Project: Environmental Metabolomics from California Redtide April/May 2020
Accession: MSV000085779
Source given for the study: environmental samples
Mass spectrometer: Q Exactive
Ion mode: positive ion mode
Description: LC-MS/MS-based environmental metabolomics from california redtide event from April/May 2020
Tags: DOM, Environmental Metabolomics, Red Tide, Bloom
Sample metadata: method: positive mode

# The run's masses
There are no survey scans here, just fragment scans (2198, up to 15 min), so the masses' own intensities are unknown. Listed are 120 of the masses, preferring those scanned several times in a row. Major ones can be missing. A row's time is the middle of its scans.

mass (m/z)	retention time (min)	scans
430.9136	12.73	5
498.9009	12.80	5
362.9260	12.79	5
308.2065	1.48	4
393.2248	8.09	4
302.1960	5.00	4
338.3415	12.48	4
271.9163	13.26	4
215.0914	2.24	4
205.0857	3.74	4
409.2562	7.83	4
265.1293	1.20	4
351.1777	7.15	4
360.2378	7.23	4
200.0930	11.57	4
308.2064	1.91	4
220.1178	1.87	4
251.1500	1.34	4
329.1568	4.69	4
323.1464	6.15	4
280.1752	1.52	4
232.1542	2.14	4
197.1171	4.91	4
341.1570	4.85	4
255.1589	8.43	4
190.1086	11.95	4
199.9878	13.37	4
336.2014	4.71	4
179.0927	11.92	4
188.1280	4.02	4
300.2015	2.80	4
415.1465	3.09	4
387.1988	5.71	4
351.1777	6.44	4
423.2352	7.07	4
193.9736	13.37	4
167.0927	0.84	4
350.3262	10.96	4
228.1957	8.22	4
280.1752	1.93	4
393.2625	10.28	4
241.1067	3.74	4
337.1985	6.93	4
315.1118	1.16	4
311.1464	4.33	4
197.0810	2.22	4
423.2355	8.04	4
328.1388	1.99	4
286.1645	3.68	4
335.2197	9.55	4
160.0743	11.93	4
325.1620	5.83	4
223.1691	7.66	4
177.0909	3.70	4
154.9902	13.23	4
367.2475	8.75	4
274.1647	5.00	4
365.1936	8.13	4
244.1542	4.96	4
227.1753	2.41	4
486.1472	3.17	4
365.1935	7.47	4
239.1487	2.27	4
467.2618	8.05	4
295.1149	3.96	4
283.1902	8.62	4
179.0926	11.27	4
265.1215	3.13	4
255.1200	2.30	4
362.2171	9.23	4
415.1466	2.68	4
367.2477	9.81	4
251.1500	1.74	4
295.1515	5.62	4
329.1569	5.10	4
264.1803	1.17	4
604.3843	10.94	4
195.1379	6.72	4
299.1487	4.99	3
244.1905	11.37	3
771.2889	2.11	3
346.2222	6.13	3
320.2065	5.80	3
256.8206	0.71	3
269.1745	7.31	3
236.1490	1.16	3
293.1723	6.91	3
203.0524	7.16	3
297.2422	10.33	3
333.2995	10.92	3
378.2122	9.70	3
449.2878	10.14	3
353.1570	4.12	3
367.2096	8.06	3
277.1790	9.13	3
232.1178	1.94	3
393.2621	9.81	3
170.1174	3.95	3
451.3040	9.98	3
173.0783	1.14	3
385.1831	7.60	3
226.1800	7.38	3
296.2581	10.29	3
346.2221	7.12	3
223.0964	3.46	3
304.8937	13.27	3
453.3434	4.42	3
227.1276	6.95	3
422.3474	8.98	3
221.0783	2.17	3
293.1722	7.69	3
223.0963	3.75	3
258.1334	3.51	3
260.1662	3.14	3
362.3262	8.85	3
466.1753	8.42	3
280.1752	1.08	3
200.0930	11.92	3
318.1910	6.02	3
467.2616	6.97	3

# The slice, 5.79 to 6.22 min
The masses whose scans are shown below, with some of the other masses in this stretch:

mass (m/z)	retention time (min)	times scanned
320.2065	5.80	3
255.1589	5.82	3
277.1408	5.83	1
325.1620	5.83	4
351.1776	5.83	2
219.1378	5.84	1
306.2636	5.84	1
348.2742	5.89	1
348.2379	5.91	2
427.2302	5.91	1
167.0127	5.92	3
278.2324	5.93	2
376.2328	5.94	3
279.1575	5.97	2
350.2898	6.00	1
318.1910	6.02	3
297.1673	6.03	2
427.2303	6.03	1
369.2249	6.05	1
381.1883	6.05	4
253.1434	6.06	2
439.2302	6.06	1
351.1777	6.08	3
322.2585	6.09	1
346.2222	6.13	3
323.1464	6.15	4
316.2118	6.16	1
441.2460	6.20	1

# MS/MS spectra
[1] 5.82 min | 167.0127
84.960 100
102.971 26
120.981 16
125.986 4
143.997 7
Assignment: Reads as inorganic or metal-containing ion. Estimated probability 0.80.

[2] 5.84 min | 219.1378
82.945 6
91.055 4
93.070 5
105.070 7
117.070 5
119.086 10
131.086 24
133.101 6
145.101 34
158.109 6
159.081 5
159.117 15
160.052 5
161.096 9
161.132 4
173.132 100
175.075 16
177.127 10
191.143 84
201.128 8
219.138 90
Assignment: The ion is C14H19O2+. Estimated probability 1.00.

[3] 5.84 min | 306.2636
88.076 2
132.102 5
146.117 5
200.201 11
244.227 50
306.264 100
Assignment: [M+H]+ of C16H35NO4; best candidate, uncertain: 2-[2-[2-(2-hydroxyethoxy)ethyl-octylamino]ethoxy]ethanol, CCCCCCCCN(CCOCCO)CCOCCO. Estimated probability 0.57.
Structure candidates for C16H35NO4 [M+H]+, most likely first: 2-[2-[2-(2-hydroxyethoxy)ethyl-octylamino]ethoxy]ethanol, CCCCCCCCN(CCOCCO)CCOCCO: 0.57; not listed: 0.43

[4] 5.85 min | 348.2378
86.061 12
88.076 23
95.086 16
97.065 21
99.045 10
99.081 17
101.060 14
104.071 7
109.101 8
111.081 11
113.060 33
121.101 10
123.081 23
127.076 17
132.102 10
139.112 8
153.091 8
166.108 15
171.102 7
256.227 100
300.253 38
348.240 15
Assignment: The ion is C17H34NO6+. Estimated probability 0.97.

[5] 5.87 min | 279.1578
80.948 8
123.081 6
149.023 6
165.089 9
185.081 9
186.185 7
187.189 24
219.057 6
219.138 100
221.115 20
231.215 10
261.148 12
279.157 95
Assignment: Losses from the precursor: H2O to 261.148, C2H4O2 to 219.138. Low-mass fragments fit 149.023 C8H5O3+. Formula candidates: C10H24N4O3P+, score 0.45.

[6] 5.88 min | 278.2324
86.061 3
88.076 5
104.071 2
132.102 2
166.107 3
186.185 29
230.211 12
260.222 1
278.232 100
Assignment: The ion is C14H32NO4+. Estimated probability 0.97. Class: Organonitrogen compounds.

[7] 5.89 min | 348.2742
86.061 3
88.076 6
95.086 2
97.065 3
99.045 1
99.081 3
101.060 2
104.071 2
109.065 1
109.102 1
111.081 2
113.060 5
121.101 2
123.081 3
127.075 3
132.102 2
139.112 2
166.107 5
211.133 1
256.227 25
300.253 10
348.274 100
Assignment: Ion formula probably C18H38NO5+. Estimated probability 0.79.

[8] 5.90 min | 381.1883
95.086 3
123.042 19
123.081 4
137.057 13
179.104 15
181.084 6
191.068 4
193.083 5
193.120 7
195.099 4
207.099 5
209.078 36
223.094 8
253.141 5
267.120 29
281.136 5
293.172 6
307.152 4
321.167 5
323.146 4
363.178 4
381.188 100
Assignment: Ion C18H30NaO7+, likely [M+Na]+ of C18H30O7; structure open. Estimated probability 0.96.

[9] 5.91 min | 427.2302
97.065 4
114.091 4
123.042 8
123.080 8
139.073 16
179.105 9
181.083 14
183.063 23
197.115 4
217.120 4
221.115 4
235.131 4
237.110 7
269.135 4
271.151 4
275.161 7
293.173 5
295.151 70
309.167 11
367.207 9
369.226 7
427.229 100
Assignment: Ion C20H36NaO8+, likely [M+Na]+ of C20H36O8; structure open. Estimated probability 0.82.
Structure candidates for C20H36O8 [M+Na]+, most likely first: CC1CC(O)(CO)C(=O)C(C)C(O)C(C)C(C)OC(=O)C(C)C(O)C(C)C1O: 0.07; CCC1OC(=O)C(C)C(O)C(C)C(O)C(C)(O)CC(C)C(=O)C(C)C(O)C1O (in silico): 0.03; not listed: 0.90

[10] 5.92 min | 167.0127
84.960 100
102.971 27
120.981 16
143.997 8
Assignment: Reads as inorganic or metal-containing ion. Estimated probability 0.80.

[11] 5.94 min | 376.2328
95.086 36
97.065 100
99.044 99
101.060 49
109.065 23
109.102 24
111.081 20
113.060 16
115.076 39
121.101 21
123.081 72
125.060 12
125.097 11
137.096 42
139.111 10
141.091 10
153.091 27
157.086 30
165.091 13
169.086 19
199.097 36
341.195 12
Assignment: Ion C18H34NO7+, likely [M+NH4]+ of C18H30O7; structure open. Estimated probability 0.94.

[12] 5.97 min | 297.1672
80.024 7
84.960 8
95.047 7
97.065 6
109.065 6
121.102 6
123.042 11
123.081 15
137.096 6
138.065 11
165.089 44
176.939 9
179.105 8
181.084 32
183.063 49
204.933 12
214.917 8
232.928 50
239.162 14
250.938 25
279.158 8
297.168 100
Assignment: Losses from the precursor: H2O to 279.158. Ion formula probably C14H26NaO5+. The call may need more than this one scan. Estimated probability 0.75.

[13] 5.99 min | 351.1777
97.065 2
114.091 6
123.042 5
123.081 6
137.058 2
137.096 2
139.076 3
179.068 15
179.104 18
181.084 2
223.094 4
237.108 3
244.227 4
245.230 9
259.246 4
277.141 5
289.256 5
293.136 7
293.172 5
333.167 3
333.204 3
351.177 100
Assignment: Ion C17H28NaO6+, likely [M+Na]+ of C17H28O6; structure open. Estimated probability 0.78.

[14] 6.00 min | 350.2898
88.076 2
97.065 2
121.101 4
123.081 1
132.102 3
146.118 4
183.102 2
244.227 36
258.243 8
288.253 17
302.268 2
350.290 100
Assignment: The ion is C18H40NO5+. Estimated probability 0.98.

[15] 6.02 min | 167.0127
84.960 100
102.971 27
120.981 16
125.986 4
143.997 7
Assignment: Reads as inorganic or metal-containing ion. Estimated probability 0.80.

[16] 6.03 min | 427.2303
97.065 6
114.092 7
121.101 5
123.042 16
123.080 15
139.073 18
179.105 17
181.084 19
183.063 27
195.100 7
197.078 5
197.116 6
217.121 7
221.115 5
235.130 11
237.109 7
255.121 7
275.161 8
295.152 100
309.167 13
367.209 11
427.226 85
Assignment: Losses from the precursor: C2H4O2 to 367.209. Low-mass fragments fit 114.092 C6H12NO+, 97.065 C6H9O+.

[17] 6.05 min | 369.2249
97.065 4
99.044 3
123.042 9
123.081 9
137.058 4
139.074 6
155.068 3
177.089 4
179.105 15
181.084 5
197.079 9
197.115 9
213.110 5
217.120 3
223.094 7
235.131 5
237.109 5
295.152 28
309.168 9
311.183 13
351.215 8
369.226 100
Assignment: Losses from the precursor: H2O to 351.215. Ion formula probably C18H34NaO6+. Estimated probability 0.63.

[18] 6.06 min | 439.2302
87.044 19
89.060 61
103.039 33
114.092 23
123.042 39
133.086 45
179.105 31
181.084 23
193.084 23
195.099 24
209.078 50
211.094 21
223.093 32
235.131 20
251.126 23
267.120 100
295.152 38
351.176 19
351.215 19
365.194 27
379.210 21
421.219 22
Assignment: Losses from the precursor: C2H4O2 to 379.210. Low-mass fragments fit 133.086 C6H13O3+, 114.092 C6H12NO+, 103.039 C4H7O3+, 89.060 C4H9O2+, 87.044 C4H7O2+. Commonly read as 133.086 (polyethylene glycol unit), 89.060 (polyethylene glycol unit), though other structures fit.

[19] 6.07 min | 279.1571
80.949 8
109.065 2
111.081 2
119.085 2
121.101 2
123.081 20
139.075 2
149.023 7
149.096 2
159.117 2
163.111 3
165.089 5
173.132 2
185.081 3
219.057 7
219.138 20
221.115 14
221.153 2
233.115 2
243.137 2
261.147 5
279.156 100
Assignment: Losses from the precursor: H2O to 261.147, 2 H2O to 243.137, C2H4O2 to 219.138. Ion formula probably C14H24NaO4+. Estimated probability 0.62.

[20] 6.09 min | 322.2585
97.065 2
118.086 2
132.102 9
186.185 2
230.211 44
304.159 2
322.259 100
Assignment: Formula only (level 4): ion C16H36NO5+; adduct uncertain.

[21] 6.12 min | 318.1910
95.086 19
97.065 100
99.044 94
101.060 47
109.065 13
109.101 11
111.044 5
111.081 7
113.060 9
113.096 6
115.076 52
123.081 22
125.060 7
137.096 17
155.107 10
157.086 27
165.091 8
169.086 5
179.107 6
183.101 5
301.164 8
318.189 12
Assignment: The ion is C15H28NO6+. Estimated probability 0.98.

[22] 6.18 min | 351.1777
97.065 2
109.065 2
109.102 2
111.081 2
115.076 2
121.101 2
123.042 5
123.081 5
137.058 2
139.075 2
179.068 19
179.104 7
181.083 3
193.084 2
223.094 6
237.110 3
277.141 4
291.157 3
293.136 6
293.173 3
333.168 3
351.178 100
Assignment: Losses from the precursor: H2O to 333.168, C2H4O2 to 291.157. Ion C17H28NaO6+, likely [M+Na]+ of C17H28O6; structure open. Estimated probability 0.81.

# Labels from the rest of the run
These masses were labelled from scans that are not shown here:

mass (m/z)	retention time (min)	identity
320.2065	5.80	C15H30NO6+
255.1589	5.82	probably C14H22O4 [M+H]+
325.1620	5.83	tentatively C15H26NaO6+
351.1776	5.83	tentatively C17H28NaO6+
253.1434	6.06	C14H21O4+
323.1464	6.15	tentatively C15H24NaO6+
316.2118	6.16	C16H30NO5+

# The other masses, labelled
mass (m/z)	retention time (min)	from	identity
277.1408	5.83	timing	probably [M+Na]+ of the molecule that gives 255.1589 (C14H22O4)
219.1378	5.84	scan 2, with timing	probably [M+H-2H2O]+ of the molecule that gives 255.1589 (C14H22O4)
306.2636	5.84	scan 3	tentatively 2-[2-[2-(2-hydroxyethoxy)ethyl-octylamino]ethoxy]ethanol, C16H35NO4 [M+H]+, usually a lab contaminant
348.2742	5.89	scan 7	tentatively C18H38NO5+
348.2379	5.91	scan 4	C17H34NO6+
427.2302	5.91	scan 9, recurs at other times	probably C20H36O8 [M+Na]+ (perhaps background, or a peak's tail)
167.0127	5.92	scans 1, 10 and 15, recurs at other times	probably an inorganic or metal-containing ion (perhaps background, or a peak's tail)
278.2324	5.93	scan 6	C14H32NO4+
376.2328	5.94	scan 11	probably C18H30O7 [M+NH4]+
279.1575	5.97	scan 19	tentatively C14H24NaO4+
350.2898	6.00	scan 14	C18H40NO5+
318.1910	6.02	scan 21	C15H28NO6+
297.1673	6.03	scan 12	tentatively C14H26NaO5+
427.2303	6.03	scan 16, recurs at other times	unknown (perhaps background, or a peak's tail)
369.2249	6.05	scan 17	tentatively C18H34NaO6+
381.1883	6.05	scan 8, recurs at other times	probably C18H30O7 [M+Na]+ (perhaps background, or a peak's tail)
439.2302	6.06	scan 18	unknown
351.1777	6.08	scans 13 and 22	probably C17H28O6 [M+Na]+
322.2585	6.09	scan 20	C16H36NO5+
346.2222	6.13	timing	probably [M+NH4]+ of the molecule that gives 351.1777 (C17H28O6)
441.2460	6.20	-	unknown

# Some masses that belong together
- At 5.82 min, 3 masses probably come from one molecule, C14H22O4: 255.1589 [M+H]+, 277.1408 [M+Na]+ and 219.1378 [M+H-2H2O]+.
- At 6.08 min, 2 masses probably come from one molecule, C17H28O6: 351.1777 [M+Na]+ and 346.2222 [M+NH4]+.